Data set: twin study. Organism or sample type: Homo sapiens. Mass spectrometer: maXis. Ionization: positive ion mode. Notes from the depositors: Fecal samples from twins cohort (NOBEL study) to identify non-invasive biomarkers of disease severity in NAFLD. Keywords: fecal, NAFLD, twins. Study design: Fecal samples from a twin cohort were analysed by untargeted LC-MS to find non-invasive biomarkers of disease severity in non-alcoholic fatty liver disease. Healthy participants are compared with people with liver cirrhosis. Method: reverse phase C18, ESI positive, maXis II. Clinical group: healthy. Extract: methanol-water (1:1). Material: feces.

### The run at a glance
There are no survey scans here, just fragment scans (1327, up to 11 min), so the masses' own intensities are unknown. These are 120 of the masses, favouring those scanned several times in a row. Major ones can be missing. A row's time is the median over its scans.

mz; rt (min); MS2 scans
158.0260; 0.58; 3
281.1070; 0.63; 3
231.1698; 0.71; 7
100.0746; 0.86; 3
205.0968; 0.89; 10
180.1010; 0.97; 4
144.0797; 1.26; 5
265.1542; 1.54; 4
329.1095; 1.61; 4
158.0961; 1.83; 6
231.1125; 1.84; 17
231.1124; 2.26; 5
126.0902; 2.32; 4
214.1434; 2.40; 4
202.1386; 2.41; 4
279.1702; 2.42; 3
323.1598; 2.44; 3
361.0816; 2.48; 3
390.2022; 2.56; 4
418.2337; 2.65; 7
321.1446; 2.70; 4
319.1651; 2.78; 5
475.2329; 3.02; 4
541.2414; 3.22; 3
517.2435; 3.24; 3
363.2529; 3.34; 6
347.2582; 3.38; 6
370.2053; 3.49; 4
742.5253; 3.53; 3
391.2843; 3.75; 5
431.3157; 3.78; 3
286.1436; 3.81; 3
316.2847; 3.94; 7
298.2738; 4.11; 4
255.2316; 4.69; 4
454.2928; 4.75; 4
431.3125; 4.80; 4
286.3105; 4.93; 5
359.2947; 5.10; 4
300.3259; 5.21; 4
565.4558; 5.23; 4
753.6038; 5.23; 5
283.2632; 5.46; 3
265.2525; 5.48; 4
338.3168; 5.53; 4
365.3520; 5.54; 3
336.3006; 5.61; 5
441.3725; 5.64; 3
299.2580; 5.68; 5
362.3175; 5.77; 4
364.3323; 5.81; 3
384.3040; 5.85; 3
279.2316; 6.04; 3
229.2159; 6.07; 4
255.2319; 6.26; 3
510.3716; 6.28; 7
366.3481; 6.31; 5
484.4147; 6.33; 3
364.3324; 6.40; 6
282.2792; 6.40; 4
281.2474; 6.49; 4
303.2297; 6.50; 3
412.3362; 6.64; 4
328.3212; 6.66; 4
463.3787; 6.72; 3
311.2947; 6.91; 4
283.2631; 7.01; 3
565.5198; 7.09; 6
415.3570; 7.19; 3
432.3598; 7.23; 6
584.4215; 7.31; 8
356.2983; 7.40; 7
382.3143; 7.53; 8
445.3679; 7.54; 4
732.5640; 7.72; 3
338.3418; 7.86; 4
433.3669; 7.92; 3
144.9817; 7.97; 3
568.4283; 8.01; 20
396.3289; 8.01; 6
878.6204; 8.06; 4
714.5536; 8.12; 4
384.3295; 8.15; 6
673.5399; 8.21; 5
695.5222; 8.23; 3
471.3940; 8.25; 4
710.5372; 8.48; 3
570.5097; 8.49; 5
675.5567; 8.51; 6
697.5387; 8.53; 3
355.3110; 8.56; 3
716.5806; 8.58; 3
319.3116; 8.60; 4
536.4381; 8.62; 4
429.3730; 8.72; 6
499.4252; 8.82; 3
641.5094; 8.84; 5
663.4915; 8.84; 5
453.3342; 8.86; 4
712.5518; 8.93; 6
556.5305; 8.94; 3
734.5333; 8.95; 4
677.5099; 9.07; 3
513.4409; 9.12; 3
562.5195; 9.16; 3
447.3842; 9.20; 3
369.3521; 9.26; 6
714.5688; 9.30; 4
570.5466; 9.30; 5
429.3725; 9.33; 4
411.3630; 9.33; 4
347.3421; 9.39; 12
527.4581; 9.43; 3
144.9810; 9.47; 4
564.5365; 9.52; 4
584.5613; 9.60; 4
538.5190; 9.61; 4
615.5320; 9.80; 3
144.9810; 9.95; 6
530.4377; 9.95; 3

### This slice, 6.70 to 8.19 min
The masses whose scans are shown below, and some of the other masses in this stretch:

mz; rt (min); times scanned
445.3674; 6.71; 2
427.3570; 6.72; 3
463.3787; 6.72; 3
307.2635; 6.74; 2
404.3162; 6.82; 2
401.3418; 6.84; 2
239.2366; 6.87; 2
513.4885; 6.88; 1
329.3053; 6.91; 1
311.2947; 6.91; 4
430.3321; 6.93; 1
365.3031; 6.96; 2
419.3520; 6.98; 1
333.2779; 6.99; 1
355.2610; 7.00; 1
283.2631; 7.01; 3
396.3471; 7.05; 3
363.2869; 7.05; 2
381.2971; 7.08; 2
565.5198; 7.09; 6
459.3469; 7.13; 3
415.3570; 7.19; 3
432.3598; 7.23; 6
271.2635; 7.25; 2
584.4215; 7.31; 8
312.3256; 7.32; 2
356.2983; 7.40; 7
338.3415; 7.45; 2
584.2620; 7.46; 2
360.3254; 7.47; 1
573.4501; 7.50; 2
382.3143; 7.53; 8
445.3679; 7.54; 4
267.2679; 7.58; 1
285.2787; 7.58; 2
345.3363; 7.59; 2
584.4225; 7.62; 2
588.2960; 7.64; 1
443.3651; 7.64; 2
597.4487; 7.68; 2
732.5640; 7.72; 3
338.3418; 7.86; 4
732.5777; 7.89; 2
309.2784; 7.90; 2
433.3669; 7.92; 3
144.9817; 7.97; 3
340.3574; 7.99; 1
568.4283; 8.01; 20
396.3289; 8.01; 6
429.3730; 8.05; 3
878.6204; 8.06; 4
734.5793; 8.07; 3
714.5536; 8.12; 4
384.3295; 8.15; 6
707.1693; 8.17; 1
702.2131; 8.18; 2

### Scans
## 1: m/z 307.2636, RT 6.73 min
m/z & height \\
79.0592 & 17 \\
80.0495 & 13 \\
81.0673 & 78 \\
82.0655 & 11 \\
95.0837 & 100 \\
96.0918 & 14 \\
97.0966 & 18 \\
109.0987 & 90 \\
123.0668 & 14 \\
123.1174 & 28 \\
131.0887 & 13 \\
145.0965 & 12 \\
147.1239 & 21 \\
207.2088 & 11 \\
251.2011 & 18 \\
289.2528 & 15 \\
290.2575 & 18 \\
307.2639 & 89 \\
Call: Neutral losses: H2O to 289.2528, C4H8 to 251.2011. Small ions: 80.0495 C5H6N+. No formula scored well. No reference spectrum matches.

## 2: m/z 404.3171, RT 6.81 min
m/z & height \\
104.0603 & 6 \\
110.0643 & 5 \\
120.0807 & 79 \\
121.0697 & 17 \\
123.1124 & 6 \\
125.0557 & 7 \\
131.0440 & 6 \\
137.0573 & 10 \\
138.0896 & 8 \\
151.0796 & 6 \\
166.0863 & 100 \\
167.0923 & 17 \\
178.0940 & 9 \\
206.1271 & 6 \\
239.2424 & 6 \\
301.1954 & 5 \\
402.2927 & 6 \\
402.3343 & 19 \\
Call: Tentative composition C25H42NO3+. This scan alone may not settle the call.
Candidates for C25H41NO3 [M+H]+, with the chance of each: 14% Phe-C16:0, CCCCCCCCCCCCCCCC(=O)NC(Cc1ccccc1)C(=O)O; 86% none of these
Fragment ions: 166.0863 C9H12NO2+; 138.0896 C8H12NO+; 120.0807 C8H10N+

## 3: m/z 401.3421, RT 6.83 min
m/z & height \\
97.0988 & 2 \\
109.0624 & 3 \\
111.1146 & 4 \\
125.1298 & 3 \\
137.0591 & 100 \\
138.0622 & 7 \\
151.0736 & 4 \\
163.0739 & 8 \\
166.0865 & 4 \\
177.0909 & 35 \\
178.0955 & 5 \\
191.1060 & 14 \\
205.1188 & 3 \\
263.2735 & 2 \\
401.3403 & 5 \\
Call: Ion C27H45O2+, likely [M+H]+ of C27H44O2; structure open. This scan alone may not settle the call.
Candidates for C27H44O2 [M+H]+, with the chance of each: 16% CC(=CCCC(C)CCCC1(C)CCc2cc(O)cc(C)c2O1)CCCC(C)C; 16% 2,8-dimethyl-2-(4,8,12-trimethyltridecyl)chromen-6-ol, Cc1cc(O)cc2c1OC(C)(CCCC(C)CCCC(C)CCCC(C)C)C=C2; 8% CC(=CCCC1(C)CCc2cc(O)cc(C)c2O1)CCCC(C)CCCC(C)C; 5% CC(C)=CCCC(C)CCCC(C)CCCC1(C)CCc2cc(O)cc(C)c2O1; 4% 2,8-dimethyl-2-(2,8,12-trimethyltridecyl)chromen-6-ol, Cc1cc(O)cc2c1OC(C)(CC(C)CCCCCC(C)CCCC(C)C)C=C2; 51% none of these
Fragment ions: 401.3403 C27H45O2+ precursor; 191.1060 C12H15O2+; 177.0909 C11H13O2+; 163.0739 C10H11O2+; 137.0591 C8H9O2+

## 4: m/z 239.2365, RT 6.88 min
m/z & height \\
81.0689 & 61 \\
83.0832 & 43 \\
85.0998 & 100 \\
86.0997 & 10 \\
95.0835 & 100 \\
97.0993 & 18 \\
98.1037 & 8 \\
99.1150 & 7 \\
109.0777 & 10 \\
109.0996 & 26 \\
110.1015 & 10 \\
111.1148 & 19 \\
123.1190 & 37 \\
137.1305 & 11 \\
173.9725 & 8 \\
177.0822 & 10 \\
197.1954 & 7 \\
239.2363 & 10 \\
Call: Ion formula C16H31O+; adduct and structure open. This scan alone may not settle the call. Much of the strong signal is not assigned to this ion.

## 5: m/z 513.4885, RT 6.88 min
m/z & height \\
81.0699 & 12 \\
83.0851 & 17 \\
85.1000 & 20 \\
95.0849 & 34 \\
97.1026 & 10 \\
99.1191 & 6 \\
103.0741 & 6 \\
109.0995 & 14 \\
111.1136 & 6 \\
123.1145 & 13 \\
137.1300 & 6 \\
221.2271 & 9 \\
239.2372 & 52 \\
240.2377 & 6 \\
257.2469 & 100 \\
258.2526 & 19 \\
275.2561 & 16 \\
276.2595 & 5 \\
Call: Ion formula C32H65O4+; adduct and structure open.
Fragment ions: 275.2561 C16H35O3+; 257.2469 C16H33O2+; 103.0741 C5H11O2+; 95.0849 C7H11+; 85.1000 C6H13+; 83.0851 C6H11+; 81.0699 C6H9+

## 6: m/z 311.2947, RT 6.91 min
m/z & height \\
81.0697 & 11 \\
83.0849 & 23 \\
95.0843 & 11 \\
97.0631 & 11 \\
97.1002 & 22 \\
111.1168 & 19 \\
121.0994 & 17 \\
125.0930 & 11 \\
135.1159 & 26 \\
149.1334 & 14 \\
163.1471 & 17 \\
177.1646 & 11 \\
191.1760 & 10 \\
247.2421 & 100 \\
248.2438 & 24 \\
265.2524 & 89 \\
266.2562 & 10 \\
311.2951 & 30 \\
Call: Ion formula C20H39O2+; adduct and structure open. This scan alone may not settle the call.
Fragment ions: 311.2951 C20H39O2+ precursor; 265.2524 C18H33O+ (C2H6O lost); 163.1471 C12H19+; 135.1159 C10H15+; 111.1168 C8H15+; 97.1002 C7H13+; 95.0843 C7H11+; 83.0849 C6H11+; 81.0697 C6H9+

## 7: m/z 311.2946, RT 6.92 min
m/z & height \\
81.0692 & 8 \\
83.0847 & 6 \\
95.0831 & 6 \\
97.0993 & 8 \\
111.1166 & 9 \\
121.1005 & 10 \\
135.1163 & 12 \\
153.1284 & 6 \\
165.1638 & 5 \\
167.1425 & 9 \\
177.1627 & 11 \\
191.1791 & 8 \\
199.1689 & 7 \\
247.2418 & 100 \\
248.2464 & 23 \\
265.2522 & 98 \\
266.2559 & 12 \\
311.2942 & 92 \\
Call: Ion C20H39O2+, likely [M+H]+ of C20H38O2; structure open.
Fragment ions: 311.2942 C20H39O2+ precursor; 265.2522 C18H33O+ (C2H6O lost); 247.2418 C18H31+; 199.1689 C12H23O2+; 167.1425 C11H19O+; 165.1638 C12H21+; 135.1163 C10H15+; 121.1005 C9H13+; 111.1166 C8H15+; 83.0847 C6H11+; 81.0692 C6H9+

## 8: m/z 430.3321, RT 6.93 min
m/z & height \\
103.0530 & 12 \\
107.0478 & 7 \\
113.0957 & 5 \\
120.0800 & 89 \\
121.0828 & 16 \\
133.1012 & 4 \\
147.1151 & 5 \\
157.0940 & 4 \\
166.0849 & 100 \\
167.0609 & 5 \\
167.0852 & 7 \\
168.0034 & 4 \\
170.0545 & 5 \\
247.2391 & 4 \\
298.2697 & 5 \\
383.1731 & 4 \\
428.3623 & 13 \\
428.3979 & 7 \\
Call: Ion C27H44NO3+, likely [M+H]+ of C27H43NO3; structure open. Class: Carboxylic acids and derivatives.
Fragment ions: 167.0852 C13H11+; 166.0849 C9H12NO2+; 147.1151 C11H15+; 133.1012 C10H13+; 120.0800 C8H10N+; 113.0957 C7H13O+; 107.0478 C7H7O+; 103.0530 C8H7+

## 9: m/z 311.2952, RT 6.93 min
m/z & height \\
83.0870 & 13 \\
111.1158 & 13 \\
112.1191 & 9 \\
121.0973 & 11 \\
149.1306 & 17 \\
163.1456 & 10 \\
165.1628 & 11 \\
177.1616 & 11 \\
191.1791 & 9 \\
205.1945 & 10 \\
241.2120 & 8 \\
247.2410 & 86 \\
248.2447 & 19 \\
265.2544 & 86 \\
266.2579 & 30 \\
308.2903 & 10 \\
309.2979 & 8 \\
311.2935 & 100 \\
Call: A weak lead: FA 18:1 ethyl ester, C20H38O2, [M+H]+.

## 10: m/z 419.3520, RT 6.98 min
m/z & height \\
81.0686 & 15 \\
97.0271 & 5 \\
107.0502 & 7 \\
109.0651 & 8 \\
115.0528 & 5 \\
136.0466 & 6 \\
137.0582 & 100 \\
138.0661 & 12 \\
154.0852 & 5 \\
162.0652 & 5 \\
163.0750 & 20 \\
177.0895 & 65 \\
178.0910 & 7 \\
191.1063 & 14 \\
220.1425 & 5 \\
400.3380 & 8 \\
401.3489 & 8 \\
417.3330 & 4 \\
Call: Ion C27H47O3+, likely [M+H]+ of C27H46O3; structure open.
Candidates for C27H46O3 [M+H]+, with the chance of each: 49% Cc1cc(O)cc2c1OC(C)(CCCC(C)CCCC(C)CCCC(C)CO)CC2; 51% none of these
Fragment ions: 191.1063 C12H15O2+; 177.0895 C11H13O2+; 163.0750 C10H11O2+; 138.0661 C8H10O2+•; 137.0582 C8H9O2+; 115.0528 C9H7+; 109.0651 C7H9O+; 97.0271 C5H5O2+; 81.0686 C6H9+

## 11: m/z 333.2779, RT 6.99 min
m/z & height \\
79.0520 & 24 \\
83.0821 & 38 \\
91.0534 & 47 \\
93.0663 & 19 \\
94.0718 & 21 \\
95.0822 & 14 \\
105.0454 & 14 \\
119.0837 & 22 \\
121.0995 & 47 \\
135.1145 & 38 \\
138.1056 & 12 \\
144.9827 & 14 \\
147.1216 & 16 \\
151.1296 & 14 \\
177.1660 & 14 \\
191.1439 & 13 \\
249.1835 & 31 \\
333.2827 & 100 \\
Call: Comes out with scan 9, and together they fit one molecule, C20H38O2, as [M+H]+ there and [M+Na]+ here. From this scan alone: Small ions: 91.0534 C7H7+. No formula scored well. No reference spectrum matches.

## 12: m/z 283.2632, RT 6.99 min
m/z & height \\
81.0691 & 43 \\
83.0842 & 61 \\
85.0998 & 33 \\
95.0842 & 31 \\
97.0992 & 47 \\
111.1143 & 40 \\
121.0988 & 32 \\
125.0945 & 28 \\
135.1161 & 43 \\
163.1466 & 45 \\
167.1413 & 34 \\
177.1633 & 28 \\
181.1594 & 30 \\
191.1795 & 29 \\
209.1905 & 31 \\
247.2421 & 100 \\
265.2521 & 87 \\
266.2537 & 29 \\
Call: Ion formula C18H35O2+; adduct and structure open. This scan alone may not settle the call.

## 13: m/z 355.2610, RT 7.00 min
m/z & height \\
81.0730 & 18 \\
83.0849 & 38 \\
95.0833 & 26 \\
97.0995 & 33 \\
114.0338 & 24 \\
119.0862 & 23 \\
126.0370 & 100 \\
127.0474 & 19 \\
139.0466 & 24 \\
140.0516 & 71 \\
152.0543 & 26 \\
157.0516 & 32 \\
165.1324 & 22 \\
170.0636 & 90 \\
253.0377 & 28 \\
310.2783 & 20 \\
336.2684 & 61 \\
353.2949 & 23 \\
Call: Tentative composition C22H36NaO2+. This ion alone may not settle the call.

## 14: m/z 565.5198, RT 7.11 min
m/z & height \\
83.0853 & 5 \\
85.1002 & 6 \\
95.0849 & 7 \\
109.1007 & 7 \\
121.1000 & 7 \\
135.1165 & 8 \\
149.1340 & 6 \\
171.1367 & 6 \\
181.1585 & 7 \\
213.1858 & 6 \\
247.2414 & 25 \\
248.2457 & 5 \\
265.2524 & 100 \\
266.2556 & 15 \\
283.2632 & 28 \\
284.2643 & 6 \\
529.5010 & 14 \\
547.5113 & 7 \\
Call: Ion formula C36H69O4+; adduct and structure open.
Fragment ions: 265.2524 C18H33O+; 247.2414 C18H31+; 181.1585 C12H21O+; 171.1367 C10H19O2+; 135.1165 C10H15+; 121.1000 C9H13+; 109.1007 C8H13+; 95.0849 C7H11+; 85.1002 C6H13+; 83.0853 C6H11+

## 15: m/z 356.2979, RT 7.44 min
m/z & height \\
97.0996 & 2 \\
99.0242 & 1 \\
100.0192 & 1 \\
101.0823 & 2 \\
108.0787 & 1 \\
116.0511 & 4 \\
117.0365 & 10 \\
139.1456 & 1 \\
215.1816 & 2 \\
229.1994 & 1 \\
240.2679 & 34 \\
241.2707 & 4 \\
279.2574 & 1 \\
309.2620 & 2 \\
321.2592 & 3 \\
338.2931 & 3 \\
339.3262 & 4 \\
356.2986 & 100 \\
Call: Tentative formulas, best first: C21H42NOS+ 0.57. Top candidate: [M+H]+ of C21H41NOS. If C21H42NOS+: assigned ions: 321.2592 C21H37S+, 240.2679 C16H34N+, 215.1816 C13H27S+, 117.0365 C5H9OS+. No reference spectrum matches.

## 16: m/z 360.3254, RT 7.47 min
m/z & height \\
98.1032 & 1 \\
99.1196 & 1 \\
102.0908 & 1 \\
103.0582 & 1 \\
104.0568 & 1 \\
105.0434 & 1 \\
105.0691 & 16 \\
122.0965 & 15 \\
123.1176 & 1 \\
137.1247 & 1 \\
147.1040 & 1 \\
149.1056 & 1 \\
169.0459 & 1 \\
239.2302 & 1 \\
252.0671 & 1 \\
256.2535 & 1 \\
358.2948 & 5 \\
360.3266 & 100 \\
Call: Small ions: 122.0965 C8H12N+, 105.0691 C8H9+, 105.0434 C6H5N2+, 102.0908 C5H12NO+. No formula scored well. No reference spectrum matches.

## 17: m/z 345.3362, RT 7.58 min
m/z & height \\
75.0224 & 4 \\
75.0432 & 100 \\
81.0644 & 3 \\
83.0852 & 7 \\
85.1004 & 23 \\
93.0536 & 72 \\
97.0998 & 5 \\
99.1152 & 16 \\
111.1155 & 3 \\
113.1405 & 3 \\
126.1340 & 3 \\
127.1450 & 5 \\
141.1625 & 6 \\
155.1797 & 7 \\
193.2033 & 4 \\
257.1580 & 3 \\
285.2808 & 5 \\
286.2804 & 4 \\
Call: [M+H]+ of MG O-18:0, C21H44O3.
Fragment ions: 141.1625 C10H21+; 97.0998 C7H13+; 93.0536 C3H9O3+; 85.1004 C6H13+; 83.0852 C6H11+; 75.0432 C3H7O2+

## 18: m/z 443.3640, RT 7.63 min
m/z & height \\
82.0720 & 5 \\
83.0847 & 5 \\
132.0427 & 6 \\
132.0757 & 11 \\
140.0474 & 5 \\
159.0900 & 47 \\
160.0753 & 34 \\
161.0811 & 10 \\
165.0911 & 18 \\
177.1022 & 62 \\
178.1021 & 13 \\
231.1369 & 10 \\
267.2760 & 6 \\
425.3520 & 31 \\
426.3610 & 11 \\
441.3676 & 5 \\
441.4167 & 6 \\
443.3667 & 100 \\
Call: Neutral losses: H2O to 425.3520. Small ions: 159.0900 C10H11N2+, 83.0847 C6H11+. No formula scored well. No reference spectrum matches.

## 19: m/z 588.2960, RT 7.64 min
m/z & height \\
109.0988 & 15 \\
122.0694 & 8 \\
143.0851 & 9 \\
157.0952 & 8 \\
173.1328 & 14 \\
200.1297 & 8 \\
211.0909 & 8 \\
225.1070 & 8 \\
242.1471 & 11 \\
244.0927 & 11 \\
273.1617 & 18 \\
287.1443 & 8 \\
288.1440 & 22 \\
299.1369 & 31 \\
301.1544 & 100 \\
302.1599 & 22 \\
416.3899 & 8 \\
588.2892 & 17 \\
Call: Small ions: 143.0851 C11H11+. No formula scored well. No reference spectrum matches.

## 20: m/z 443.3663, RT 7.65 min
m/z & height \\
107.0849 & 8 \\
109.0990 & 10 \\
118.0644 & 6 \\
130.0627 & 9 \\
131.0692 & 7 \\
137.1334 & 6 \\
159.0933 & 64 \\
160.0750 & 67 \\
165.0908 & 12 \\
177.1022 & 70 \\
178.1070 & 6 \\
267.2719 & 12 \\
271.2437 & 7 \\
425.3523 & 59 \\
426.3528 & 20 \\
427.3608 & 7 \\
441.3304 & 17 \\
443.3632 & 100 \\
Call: Neutral losses: H2O to 425.3523. Small ions: 165.0908 C10H13O2+, 118.0644 C8H8N+, 107.0849 C8H11+. No formula scored well. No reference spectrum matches.

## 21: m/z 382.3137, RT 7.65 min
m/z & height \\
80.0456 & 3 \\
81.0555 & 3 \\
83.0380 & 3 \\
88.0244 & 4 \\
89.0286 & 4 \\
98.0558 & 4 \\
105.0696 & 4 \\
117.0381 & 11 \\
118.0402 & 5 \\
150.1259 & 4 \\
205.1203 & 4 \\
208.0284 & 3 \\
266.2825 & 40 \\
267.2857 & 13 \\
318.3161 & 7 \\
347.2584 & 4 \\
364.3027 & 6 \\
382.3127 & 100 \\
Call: Neutral losses: H2O to 364.3027. Small ions: 105.0696 C8H9+. No formula scored well. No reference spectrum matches.

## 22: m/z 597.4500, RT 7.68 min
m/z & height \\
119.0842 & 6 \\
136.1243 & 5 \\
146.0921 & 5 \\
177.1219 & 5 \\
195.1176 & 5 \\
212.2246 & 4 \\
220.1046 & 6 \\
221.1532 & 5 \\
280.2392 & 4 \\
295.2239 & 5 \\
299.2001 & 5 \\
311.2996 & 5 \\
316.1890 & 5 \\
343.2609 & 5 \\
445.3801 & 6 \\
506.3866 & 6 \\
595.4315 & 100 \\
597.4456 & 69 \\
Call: Tentative composition C38H61O5+. This scan alone may not settle the call.

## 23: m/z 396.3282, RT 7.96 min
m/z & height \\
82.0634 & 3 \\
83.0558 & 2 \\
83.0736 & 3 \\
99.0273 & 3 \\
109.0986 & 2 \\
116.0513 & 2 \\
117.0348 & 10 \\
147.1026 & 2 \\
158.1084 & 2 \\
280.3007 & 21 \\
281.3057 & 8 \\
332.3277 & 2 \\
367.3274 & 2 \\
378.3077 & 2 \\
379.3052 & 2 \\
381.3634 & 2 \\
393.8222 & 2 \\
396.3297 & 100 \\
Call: No formula scored well. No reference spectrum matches.

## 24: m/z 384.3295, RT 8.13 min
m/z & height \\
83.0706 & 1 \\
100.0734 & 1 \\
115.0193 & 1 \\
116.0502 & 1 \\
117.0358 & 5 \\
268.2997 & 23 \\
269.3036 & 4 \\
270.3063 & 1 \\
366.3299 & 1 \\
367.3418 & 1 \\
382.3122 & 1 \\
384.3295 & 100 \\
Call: Tentative formulas, best first: C23H46NOS+ 0.16. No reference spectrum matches.

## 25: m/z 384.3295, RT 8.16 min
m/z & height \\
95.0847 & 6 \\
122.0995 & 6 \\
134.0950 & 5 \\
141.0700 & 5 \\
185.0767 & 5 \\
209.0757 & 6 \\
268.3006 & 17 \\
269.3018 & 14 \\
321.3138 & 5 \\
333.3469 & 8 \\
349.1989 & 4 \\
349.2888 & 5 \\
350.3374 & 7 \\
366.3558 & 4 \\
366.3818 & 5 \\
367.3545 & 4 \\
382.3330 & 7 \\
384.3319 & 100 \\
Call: Small ions: 134.0950 C9H12N+, 95.0847 C7H11+. No formula scored well. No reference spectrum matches.

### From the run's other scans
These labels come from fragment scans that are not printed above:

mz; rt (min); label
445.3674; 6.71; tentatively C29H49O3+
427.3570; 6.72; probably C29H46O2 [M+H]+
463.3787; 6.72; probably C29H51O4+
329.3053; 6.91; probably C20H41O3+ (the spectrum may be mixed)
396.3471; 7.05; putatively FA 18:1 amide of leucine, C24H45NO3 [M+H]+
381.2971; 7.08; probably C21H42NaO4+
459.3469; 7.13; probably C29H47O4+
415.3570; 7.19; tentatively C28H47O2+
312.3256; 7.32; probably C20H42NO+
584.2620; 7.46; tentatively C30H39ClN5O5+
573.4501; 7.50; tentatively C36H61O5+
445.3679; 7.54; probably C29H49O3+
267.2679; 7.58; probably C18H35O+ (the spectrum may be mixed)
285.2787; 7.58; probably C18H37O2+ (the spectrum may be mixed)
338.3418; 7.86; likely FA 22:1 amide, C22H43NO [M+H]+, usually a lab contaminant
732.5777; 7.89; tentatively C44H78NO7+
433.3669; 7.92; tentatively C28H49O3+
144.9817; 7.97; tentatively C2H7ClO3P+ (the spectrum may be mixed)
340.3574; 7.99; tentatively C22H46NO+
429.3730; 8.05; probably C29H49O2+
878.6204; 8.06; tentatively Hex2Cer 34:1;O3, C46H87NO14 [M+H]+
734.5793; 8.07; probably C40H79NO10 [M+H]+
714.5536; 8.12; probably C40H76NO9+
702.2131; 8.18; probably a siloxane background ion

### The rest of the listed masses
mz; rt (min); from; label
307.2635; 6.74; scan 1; unknown
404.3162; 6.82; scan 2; tentatively C25H42NO3+
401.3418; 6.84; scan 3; probably C27H44O2 [M+H]+
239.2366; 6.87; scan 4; probably C16H31O+ (the spectrum may be mixed)
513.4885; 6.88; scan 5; C32H65O4+
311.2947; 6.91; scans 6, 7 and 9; tentatively FA 18:1 ethyl ester, C20H38O2 [M+H]+
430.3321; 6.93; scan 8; probably C27H43NO3 [M+H]+
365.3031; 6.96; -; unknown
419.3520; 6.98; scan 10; probably C27H46O3 [M+H]+
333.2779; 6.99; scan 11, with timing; probably [M+Na]+ of the molecule that gives 311.2947 (tentatively FA 18:1 ethyl ester)
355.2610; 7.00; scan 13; tentatively C22H36NaO2+
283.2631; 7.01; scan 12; probably C18H35O2+
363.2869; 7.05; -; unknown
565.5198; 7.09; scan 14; C36H69O4+
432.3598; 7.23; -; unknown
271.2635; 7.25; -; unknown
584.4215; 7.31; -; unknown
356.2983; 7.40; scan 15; unknown
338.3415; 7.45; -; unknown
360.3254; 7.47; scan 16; unknown
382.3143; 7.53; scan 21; unknown
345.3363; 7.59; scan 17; MG O-18:0, C21H44O3 [M+H]+
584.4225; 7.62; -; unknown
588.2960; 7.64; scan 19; unknown
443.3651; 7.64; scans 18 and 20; unknown
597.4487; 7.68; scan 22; tentatively C38H61O5+
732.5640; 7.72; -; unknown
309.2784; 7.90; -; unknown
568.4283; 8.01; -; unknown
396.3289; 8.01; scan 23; unknown
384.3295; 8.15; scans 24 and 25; unknown
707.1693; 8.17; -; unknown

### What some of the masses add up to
- At 6.91 min, 2 masses probably come from one molecule, tentatively FA 18:1 ethyl ester (C20H38O2): 311.2947 [M+H]+ and 333.2779 [M+Na]+.